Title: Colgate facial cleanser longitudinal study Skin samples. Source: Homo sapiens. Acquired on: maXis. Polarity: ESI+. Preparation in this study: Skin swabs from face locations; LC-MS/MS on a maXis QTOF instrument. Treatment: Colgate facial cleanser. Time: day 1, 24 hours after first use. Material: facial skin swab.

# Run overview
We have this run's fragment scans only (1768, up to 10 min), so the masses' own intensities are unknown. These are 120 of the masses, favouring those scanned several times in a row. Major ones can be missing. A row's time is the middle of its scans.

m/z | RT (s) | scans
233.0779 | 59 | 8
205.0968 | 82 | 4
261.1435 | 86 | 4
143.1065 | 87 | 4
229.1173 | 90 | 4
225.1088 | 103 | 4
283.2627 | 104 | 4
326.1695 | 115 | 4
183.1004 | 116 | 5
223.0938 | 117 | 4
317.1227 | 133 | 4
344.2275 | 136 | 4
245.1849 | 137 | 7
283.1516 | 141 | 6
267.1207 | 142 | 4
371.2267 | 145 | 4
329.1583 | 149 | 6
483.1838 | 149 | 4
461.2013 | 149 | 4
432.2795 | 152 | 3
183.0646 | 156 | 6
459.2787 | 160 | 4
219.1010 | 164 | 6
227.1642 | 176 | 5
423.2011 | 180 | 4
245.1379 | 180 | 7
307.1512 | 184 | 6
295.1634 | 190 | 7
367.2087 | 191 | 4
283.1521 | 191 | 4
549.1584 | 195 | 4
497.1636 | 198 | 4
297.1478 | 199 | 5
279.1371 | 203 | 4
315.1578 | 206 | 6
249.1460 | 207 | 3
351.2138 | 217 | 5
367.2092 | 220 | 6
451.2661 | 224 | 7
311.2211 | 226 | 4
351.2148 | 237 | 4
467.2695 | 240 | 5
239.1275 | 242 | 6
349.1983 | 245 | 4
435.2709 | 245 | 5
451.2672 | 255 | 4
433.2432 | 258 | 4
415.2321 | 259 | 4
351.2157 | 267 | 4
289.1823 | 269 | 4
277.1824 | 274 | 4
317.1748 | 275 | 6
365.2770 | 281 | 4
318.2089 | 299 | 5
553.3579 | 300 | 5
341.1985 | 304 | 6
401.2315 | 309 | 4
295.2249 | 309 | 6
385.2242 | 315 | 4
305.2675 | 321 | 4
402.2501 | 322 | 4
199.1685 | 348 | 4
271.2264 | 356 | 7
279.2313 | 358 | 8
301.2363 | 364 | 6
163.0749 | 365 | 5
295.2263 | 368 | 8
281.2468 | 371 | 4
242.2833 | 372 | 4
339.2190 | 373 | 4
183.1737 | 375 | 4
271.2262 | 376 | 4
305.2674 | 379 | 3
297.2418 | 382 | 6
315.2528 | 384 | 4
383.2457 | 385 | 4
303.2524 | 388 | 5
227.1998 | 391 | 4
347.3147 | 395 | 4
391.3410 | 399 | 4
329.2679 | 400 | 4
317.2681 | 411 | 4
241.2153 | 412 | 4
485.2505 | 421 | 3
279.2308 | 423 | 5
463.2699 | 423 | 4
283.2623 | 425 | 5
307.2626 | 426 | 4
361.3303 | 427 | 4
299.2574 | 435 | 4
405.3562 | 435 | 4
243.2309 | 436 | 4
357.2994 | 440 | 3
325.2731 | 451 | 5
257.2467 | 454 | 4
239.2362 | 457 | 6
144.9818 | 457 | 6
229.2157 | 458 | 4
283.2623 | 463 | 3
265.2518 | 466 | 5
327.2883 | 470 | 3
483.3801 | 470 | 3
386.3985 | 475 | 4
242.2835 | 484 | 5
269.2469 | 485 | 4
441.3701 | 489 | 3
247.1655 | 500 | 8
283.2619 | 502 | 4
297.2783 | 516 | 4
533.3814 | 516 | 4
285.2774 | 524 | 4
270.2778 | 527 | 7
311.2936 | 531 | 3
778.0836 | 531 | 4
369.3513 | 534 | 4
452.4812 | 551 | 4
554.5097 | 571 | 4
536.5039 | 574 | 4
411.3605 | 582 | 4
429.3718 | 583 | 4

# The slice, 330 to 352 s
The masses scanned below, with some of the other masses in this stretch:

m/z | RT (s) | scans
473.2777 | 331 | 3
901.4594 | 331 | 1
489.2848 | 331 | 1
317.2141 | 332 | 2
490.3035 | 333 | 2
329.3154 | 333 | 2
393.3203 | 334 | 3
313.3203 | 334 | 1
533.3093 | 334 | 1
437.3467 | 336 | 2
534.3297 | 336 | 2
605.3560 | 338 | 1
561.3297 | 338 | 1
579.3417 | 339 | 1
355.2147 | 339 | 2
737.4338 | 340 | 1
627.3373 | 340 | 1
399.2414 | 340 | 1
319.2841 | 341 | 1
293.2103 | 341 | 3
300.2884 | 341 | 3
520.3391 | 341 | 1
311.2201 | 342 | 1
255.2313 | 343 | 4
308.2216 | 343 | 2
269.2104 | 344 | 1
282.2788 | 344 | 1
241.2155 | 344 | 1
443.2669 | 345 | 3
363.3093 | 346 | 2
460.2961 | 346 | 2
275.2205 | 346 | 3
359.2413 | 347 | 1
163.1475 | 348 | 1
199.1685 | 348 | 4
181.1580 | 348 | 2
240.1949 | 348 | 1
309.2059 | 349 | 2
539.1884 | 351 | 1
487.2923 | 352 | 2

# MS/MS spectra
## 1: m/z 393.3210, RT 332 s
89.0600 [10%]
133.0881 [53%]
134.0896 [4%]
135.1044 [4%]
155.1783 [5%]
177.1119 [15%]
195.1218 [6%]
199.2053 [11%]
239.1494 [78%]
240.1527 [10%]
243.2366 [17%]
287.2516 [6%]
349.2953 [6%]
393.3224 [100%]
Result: Likely formula C21H44O6 ([M+H]+, ion C21H45O6+). Confidence 0.91. Class: Organooxygen compounds. This scan alone may not settle the call.
Fragment ions:
- m/z 393.3224 precursor
- m/z 349.2953 C19H41O5+ loss of C2H4O
- m/z 239.1494 C10H23O6+
- m/z 199.2053 C13H27O+
- m/z 195.1218 C8H19O5+
- m/z 155.1783 C11H23+
Ranked candidates for C21H44O6 [M+H]+:
- 2-[2-[2-[2-(2-undecoxyethoxy)ethoxy]ethoxy]ethoxy]ethanol, CCCCCCCCCCCOCCOCCOCCOCCOCCO 32%
- not listed 68%

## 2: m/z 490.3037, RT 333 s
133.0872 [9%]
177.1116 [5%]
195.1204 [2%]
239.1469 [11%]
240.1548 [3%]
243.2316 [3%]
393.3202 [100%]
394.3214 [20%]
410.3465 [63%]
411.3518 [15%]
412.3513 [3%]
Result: Likely formula C21H44O9S ([M+NH4]+, ion C21H48NO9S+). Confidence 0.94. Class: Organic sulfuric acids and derivatives.
Fragment ions:
- m/z 393.3202 C21H45O6+ loss of H3NO3S
- m/z 177.1116 C8H17O4+
Ranked candidates for C21H44O9S [M+NH4]+:
- CCCCCCCCCCCOCCOCCOCCOCCOCCOS(=O)(=O)O (in silico) 17%
- not listed 83%

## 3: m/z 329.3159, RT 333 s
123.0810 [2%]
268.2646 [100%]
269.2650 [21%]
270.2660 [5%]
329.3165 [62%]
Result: Likely formula C19H40N2O2 ([M+H]+, ion C19H41N2O2+). This scan alone may not settle the call. Confidence 0.89.
Fragment ions:
- m/z 329.3165 precursor
- m/z 268.2646 C17H34NO+ loss of C2H7NO
Ranked candidates for C19H40N2O2 [M+H]+:
- N,N-dimethyl-3-(tetradecanoylamino)propan-1-amine oxide, CCCCCCCCCCCCCC(=O)NCCC[N+](C)(C)[O-] 42%
- not listed 58%

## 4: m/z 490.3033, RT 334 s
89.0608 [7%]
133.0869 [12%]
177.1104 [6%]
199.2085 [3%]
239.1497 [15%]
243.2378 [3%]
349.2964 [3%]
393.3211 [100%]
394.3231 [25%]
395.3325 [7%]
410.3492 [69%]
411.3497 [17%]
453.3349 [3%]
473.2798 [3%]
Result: Likely formula C21H44O9S ([M+NH4]+, ion C21H48NO9S+). Confidence 0.93. Class: Organic sulfuric acids and derivatives.
Fragment ions:
- m/z 393.3211 C21H45O6+ loss of H3NO3S
- m/z 239.1497 C10H23O6+
- m/z 133.0869 C6H13O3+
- m/z 89.0608 C4H9O2+
Ranked candidates for C21H44O9S [M+NH4]+:
- CCCCCCCCCCCOCCOCCOCCOCCOCCOS(=O)(=O)O (in silico) 17%
- not listed 83%

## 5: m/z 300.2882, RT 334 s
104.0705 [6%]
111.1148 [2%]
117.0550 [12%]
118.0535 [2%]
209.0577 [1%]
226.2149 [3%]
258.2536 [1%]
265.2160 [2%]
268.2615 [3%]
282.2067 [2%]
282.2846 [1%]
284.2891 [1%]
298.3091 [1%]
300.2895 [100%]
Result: Likely formula C18H37NO2 ([M+H]+, ion C18H38NO2+).

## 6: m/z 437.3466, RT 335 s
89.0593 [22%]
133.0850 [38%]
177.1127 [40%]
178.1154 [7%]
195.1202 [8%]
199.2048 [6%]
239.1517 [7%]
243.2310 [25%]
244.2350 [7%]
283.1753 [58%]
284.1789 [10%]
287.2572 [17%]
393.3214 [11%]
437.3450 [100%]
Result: Likely formula C23H48O7 ([M+H]+, ion C23H49O7+). Confidence 0.92. Class: Organooxygen compounds.
Fragment ions:
- m/z 437.3450 precursor
- m/z 393.3214 C21H45O6+ loss of C2H4O
- m/z 287.2572 C17H35O3+
- m/z 283.1753 C12H27O7+
- m/z 243.2310 C15H31O2+
- m/z 199.2048 C13H27O+
- m/z 177.1127 C8H17O4+
- m/z 133.0850 C6H13O3+
- m/z 89.0593 C4H9O2+
Ranked candidates for C23H48O7 [M+H]+:
- CCCCCCCCCCCOCCOCCOCCOCCOCCOCCO 40%
- not listed 60%

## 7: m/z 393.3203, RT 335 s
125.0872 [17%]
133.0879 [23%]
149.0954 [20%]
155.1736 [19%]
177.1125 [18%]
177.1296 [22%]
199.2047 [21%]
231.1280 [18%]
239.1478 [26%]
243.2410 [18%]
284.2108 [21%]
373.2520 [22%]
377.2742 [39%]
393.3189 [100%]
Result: The ion is C21H45O6+. This scan alone may not settle the call. Some main peaks are unassigned, so the spectrum may be mixed.

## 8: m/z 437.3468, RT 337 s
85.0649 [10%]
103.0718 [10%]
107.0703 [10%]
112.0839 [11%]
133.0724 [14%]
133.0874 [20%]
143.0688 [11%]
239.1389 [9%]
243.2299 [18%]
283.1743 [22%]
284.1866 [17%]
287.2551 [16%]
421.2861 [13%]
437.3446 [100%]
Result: Best ion formula, uncertain: C23H49O7+. This scan alone may not settle the call.

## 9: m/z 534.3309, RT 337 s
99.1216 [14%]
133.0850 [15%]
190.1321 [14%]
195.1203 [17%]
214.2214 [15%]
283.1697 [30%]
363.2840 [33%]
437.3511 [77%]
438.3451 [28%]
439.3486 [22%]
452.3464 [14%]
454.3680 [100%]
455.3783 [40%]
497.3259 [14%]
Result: Best ion formula, uncertain: C23H52NO10S+. This scan alone may not settle the call.

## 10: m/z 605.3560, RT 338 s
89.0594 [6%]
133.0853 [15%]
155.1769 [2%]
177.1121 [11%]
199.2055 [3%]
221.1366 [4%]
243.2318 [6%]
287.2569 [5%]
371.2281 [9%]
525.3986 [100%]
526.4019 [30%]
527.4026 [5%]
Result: Likely formula C27H56O12S ([M+H]+, ion C27H57O12S+). Confidence 0.97. Class: Organic sulfuric acids and derivatives.
Fragment ions:
- m/z 525.3986 C27H57O9+ loss of SO3
- m/z 371.2281 C16H35O9+
- m/z 287.2569 C17H35O3+
- m/z 243.2318 C15H31O2+
- m/z 177.1121 C8H17O4+
- m/z 133.0853 C6H13O3+
- m/z 89.0594 C4H9O2+
Ranked candidates for C27H56O12S [M+H]+:
- CCCCCCCCCCCOCCOCCOCCOCCOCCOCCOCCOCCOS(=O)(=O)O (in silico) 22%
- not listed 78%

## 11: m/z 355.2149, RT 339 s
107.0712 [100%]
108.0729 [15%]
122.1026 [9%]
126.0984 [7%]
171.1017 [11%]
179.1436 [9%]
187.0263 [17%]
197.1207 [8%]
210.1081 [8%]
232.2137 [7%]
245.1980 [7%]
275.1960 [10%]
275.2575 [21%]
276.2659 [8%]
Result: [M+H]+ of C16H34O6S; probably 2-(2-dodecoxyethoxy)ethyl hydrogen sulfate, CCCCCCCCCCCCOCCOCCOS(=O)(=O)O or a near isomer. Confidence 0.71. Class: Organic sulfuric acids and derivatives. This scan alone may not settle the call.
Fragment ions:
- m/z 275.2575 C16H35O3+ loss of SO3
- m/z 187.0263 C4H11O6S+
- m/z 179.1436 C12H19O+
- m/z 171.1017 C9H15O3+
- m/z 107.0712 C4H11O3+

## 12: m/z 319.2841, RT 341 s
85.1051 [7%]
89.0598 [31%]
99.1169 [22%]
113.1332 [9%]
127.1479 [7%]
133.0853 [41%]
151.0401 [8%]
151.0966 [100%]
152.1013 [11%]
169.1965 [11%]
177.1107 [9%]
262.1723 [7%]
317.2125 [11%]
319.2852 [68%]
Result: The ion is C18H39O4+. Confidence 0.99. Class: Organooxygen compounds.
Fragment ions:
- m/z 319.2852 precursor
- m/z 151.0966 C6H15O4+
- m/z 127.1479 C9H19+
- m/z 113.1332 C8H17+
- m/z 99.1169 C7H15+

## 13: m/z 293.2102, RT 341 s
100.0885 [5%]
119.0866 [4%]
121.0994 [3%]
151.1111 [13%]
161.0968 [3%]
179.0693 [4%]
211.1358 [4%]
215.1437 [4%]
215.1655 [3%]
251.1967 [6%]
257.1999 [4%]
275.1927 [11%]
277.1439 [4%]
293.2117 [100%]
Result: Best ion formula, uncertain: C18H29O3+.

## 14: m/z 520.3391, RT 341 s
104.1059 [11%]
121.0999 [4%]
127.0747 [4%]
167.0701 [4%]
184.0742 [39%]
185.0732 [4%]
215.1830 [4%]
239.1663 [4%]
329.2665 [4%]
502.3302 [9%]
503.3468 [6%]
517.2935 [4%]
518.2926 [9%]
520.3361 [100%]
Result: Level 3: LPC 18:2 | C26H50NO7P | [M+H]+. Double-bond position and branching are not determined.
Fragment ions:
- m/z 520.3361 precursor
- m/z 502.3302 C26H49NO6P+ loss of H2O
- m/z 329.2665 C19H37O4+
- m/z 167.0701 C9H11O3+
- m/z 127.0747 C7H11O2+
- m/z 121.0999 C9H13+
- m/z 104.1059 C5H14NO+

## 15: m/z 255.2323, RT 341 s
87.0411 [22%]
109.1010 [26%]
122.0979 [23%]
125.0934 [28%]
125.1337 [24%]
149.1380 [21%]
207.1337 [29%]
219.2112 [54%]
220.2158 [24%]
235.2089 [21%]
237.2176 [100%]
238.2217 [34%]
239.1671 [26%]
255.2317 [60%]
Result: Best ion formula, uncertain: C16H31O2+. Some main peaks are unassigned, so the spectrum may be mixed.

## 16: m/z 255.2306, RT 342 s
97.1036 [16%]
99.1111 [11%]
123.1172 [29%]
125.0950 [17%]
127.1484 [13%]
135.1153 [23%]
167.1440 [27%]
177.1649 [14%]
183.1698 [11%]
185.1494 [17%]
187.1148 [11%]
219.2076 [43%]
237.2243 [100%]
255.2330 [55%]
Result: Likely formula C16H30O2 ([M+H]+, ion C16H31O2+).

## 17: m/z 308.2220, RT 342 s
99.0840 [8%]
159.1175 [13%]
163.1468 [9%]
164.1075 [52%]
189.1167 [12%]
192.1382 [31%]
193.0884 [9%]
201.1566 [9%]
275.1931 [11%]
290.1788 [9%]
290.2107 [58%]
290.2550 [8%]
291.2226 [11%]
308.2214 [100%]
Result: Likely formula C18H29NO3 ([M+H]+, ion C18H30NO3+). Confidence 0.93.
Fragment ions:
- m/z 308.2214 precursor
- m/z 290.2107 C18H28NO2+ loss of H2O
- m/z 192.1382 C12H18NO+
- m/z 164.1075 C10H14NO+
- m/z 163.1468 C12H19+
- m/z 159.1175 C12H15+
Ranked candidates for C18H29NO3 [M+H]+:
- O=C(O)CC1(CN2CC3(CCCCC3)CC2=O)CCCCC1 38%
- not listed 62%

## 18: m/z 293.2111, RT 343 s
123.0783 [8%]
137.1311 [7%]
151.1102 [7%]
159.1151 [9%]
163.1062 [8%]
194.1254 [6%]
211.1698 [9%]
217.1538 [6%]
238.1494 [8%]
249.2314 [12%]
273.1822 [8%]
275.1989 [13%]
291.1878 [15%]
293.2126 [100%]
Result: Best ion formula, uncertain: C18H29O3+.

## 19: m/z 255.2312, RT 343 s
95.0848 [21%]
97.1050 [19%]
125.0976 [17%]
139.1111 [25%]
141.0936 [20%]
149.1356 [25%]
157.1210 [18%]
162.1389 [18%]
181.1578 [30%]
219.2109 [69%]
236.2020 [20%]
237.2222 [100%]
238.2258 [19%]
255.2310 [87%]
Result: The ion is C16H31O2+.

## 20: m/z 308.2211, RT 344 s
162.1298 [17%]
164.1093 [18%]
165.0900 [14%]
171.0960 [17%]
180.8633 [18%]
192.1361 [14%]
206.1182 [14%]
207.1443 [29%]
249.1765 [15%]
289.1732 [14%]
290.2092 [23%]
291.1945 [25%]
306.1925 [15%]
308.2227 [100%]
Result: Best ion formula, uncertain: C18H30NO3+.

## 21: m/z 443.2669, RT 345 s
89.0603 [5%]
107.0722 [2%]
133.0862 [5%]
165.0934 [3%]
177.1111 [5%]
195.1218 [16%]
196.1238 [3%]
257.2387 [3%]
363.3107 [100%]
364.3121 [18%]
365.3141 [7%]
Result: [M+H]+ of C20H42O8S; probably CCCCCCCCCCCCOCCOCCOCCOCCOS(=O)(=O)O or a near isomer. Confidence 0.74. Class: Organic sulfuric acids and derivatives.
Fragment ions:
- m/z 363.3107 C20H43O5+ loss of SO3
- m/z 195.1218 C8H19O5+
- m/z 177.1111 C8H17O4+
- m/z 133.0862 C6H13O3+
- m/z 89.0603 C4H9O2+

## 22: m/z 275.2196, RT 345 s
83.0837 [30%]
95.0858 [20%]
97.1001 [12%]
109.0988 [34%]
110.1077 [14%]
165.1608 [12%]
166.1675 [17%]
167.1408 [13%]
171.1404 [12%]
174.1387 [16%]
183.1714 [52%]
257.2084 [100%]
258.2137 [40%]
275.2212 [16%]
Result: The ion is C15H31O4+. This scan alone may not settle the call. Some main peaks are unassigned, so the spectrum may be mixed.

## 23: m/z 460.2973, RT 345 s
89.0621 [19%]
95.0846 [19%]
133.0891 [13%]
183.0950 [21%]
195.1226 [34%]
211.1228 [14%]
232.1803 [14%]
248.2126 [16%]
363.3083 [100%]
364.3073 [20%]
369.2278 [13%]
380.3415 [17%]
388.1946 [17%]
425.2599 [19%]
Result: Comes out with scan 21, and together they fit one molecule, C20H42O8S, as [M+H]+ there and [M+NH4]+ here. The ion is then C20H46NO8S+.
Fragment ions:
- m/z 369.2278 C17H37O6S+ loss of C3H9NO2
- m/z 364.3073 C19H42NO5+ loss of CH4O3S
- m/z 363.3083 C20H43O5+ loss of H3NO3S
- m/z 195.1226 C8H19O5+
- m/z 95.0846 C7H11+
Ranked candidates for C20H42O8S [M+NH4]+:
- CCCCCCCCCCCCOCCOCCOCCOCCOS(=O)(=O)O 39%
- not listed 61%

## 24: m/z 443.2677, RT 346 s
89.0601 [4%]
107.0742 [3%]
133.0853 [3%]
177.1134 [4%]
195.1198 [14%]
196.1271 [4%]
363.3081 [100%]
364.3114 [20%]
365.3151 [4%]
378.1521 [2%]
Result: [M+H]+ of C20H42O8S; probably CCCCCCCCCCCCOCCOCCOCCOCCOS(=O)(=O)O or a near isomer. Confidence 0.74. Class: Organic sulfuric acids and derivatives.
Fragment ions:
- m/z 363.3081 C20H43O5+ loss of SO3
- m/z 195.1198 C12H19S+

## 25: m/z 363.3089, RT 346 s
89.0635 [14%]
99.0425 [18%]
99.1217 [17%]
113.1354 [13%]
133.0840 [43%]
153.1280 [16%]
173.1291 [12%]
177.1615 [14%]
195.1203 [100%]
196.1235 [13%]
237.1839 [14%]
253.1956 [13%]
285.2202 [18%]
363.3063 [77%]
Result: Low-mass fragments fit 153.1280 C10H17O+.

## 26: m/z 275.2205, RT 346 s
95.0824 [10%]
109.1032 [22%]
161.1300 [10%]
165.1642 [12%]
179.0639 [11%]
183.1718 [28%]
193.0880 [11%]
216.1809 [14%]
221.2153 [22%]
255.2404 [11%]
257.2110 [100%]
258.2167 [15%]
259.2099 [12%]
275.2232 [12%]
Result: Likely the lipid MG 12:0 (C15H30O4, [M+H]+).

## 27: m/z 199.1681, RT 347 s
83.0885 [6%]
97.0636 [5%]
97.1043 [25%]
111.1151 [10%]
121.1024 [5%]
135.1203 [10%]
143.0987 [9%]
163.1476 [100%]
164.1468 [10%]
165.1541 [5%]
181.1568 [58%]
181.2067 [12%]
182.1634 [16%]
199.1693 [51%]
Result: The ion is C12H23O2+. This scan alone may not settle the call.

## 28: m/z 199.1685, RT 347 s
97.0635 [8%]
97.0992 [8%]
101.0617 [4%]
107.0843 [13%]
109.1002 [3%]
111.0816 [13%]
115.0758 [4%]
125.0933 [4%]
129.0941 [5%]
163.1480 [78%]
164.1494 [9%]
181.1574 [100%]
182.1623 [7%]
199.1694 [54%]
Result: The ion is C12H23O2+. Confidence 1.00. Class: Lactones.
Fragment ions:
- m/z 199.1694 precursor
- m/z 181.1574 C12H21O+ loss of H2O
- m/z 163.1480 C12H19+ loss of 2 H2O
- m/z 115.0758 C6H11O2+ loss of C6H12
- m/z 107.0843 C8H11+
- m/z 97.0635 C6H9O+

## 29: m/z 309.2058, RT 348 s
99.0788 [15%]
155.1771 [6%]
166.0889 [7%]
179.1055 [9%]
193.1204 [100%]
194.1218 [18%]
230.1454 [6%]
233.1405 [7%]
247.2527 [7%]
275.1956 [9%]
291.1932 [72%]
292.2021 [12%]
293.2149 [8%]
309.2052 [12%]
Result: The ion is C18H29O4+. Some main peaks are unassigned, so the spectrum may be mixed.

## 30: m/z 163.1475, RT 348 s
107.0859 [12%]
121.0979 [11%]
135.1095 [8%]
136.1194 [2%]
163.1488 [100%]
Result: The ion is C12H19+. May be an in-source fragment.

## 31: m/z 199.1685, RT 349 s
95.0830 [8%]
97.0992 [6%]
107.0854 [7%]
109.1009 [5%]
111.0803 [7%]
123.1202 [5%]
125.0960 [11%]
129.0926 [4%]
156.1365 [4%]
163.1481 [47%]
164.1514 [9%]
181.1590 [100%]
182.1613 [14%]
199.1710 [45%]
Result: [M+H]+ of C12H22O2; probably gamma-Dodecalactone, CCCCCCCCC1CCC(=O)O1 or a near isomer. Confidence 0.73. Class: Lactones.
Fragment ions:
- m/z 199.1710 precursor
- m/z 181.1590 C12H21O+ loss of H2O
- m/z 163.1481 C12H19+ loss of 2 H2O
- m/z 125.0960 C8H13O+ loss of C4H10O
- m/z 111.0803 C7H11O+ loss of C5H12O
- m/z 109.1009 C8H13+ loss of C4H10O2
- m/z 107.0854 C8H11+

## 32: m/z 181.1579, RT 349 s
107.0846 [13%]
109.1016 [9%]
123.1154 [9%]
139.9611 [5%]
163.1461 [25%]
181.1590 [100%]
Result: Elutes with scan 31, and the two masses fit one molecule, C12H22O2, as [M+H]+ there and [M+H-H2O]+ here. So this ion is probably C12H21O+.
Fragment ions:
- m/z 181.1590 precursor
- m/z 123.1154 C9H15+ loss of C3H6O
- m/z 109.1016 C8H13+ loss of C4H8O
- m/z 107.0846 C8H11+ loss of C4H10O
Ranked candidates for C12H20O [M+H]+:
- 4a,8-dimethyl-3,4,5,6,7,8-hexahydro-2H-naphthalen-2-ol, CC1CCCC2(C)CCC(O)C=C12 14%
- 4,8a-dimethyl-1,2,3,4,7,8-hexahydronaphthalen-4a-ol, CC1CCCC2(C)CCC=CC12O 7%
- 4,4a-dimethyl-3,4,5,6,7,8-hexahydro-2H-naphthalen-2-ol, CC1CC(O)C=C2CCCCC21C 6%
- not listed 73%

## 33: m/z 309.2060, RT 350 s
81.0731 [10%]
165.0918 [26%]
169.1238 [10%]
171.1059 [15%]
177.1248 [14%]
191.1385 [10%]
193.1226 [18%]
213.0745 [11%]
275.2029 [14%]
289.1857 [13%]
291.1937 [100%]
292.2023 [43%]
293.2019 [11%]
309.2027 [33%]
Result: The ion is C18H29O4+. Confidence 0.95.
Fragment ions:
- m/z 309.2027 precursor
- m/z 291.1937 C18H27O3+ loss of H2O
- m/z 193.1226 C12H17O2+
- m/z 165.0918 C10H13O2+

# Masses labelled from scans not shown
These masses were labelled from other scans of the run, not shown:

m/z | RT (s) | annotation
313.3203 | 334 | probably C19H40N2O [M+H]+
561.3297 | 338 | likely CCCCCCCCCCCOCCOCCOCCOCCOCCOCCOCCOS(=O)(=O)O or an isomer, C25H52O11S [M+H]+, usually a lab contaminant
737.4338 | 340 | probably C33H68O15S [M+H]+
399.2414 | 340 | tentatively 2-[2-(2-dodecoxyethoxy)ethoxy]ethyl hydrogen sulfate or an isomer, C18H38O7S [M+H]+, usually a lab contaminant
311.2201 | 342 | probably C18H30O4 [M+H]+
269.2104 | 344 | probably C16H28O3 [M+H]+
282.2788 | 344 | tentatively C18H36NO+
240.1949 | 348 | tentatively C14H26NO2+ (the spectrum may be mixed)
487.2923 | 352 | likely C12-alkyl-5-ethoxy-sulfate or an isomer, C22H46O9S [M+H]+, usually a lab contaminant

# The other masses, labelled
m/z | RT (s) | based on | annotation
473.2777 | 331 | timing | probably [M+H]+ of the molecule that gives 490.3035 (C21H44O9S)
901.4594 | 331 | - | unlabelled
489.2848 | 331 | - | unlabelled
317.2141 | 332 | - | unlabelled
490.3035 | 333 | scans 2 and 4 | probably C21H44O9S [M+NH4]+
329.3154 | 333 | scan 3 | probably C19H40N2O2 [M+H]+
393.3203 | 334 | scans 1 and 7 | probably C21H44O6 [M+H]+, in a PEG-type series, so probably a contaminant
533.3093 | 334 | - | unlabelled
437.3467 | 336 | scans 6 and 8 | probably C23H48O7 [M+H]+, in a PEG-type series, so probably a contaminant
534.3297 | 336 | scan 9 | tentatively C23H52NO10S+
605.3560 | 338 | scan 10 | probably C27H56O12S [M+H]+
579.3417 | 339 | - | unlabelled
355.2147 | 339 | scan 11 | likely 2-(2-dodecoxyethoxy)ethyl hydrogen sulfate or an isomer, C16H34O6S [M+H]+, usually a lab contaminant
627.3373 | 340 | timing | probably [M+Na]+ of the molecule that gives 605.3560 (C27H56O12S)
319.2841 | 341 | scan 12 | C18H39O4+
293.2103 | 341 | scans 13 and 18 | tentatively C18H29O3+
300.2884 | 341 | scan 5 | probably C18H37NO2 [M+H]+
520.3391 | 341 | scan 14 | LPC 18:2, C26H50NO7P [M+H]+
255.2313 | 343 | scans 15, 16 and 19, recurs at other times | probably C16H30O2 [M+H]+ (perhaps background, or a peak's tail)
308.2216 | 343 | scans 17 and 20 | probably C18H29NO3 [M+H]+
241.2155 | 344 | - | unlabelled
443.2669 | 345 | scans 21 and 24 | likely CCCCCCCCCCCCOCCOCCOCCOCCOS(=O)(=O)O or an isomer, C20H42O8S [M+H]+, usually a lab contaminant
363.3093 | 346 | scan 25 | unlabelled
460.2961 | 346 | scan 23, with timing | probably [M+NH4]+ of the molecule that gives 443.2669 (likely CCCCCCCCCCCCOCCOCCOCCOCCOS(=O)(=O)O or an isomer), usually a lab contaminant
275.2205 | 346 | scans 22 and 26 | likely MG 12:0, C15H30O4 [M+H]+
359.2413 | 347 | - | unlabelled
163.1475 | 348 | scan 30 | probably C12H19+
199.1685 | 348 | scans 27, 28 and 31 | likely gamma-Dodecalactone or an isomer, C12H22O2 [M+H]+
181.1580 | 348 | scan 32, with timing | probably [M+H-H2O]+ of the molecule that gives 199.1685 (likely gamma-Dodecalactone or an isomer)
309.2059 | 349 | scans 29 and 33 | probably C18H29O4+ (the spectrum may be mixed)
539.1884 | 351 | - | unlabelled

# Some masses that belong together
- At 333 s, 2 masses probably come from one molecule, C21H44O9S: 490.3035 [M+NH4]+ and 473.2777 [M+H]+.
- At 338 s, 2 masses probably come from one molecule, C27H56O12S: 605.3560 [M+H]+ and 627.3373 [M+Na]+.
- At 345 s, 2 masses probably come from one molecule, likely CCCCCCCCCCCCOCCOCCOCCOCCOS(=O)(=O)O or an isomer (C20H42O8S), usually a lab contaminant: 443.2669 [M+H]+ and 460.2961 [M+NH4]+.
- At 348 s, 2 masses probably come from one molecule, likely gamma-Dodecalactone or an isomer (C12H22O2): 199.1685 [M+H]+ and 181.1580 [M+H-H2O]+.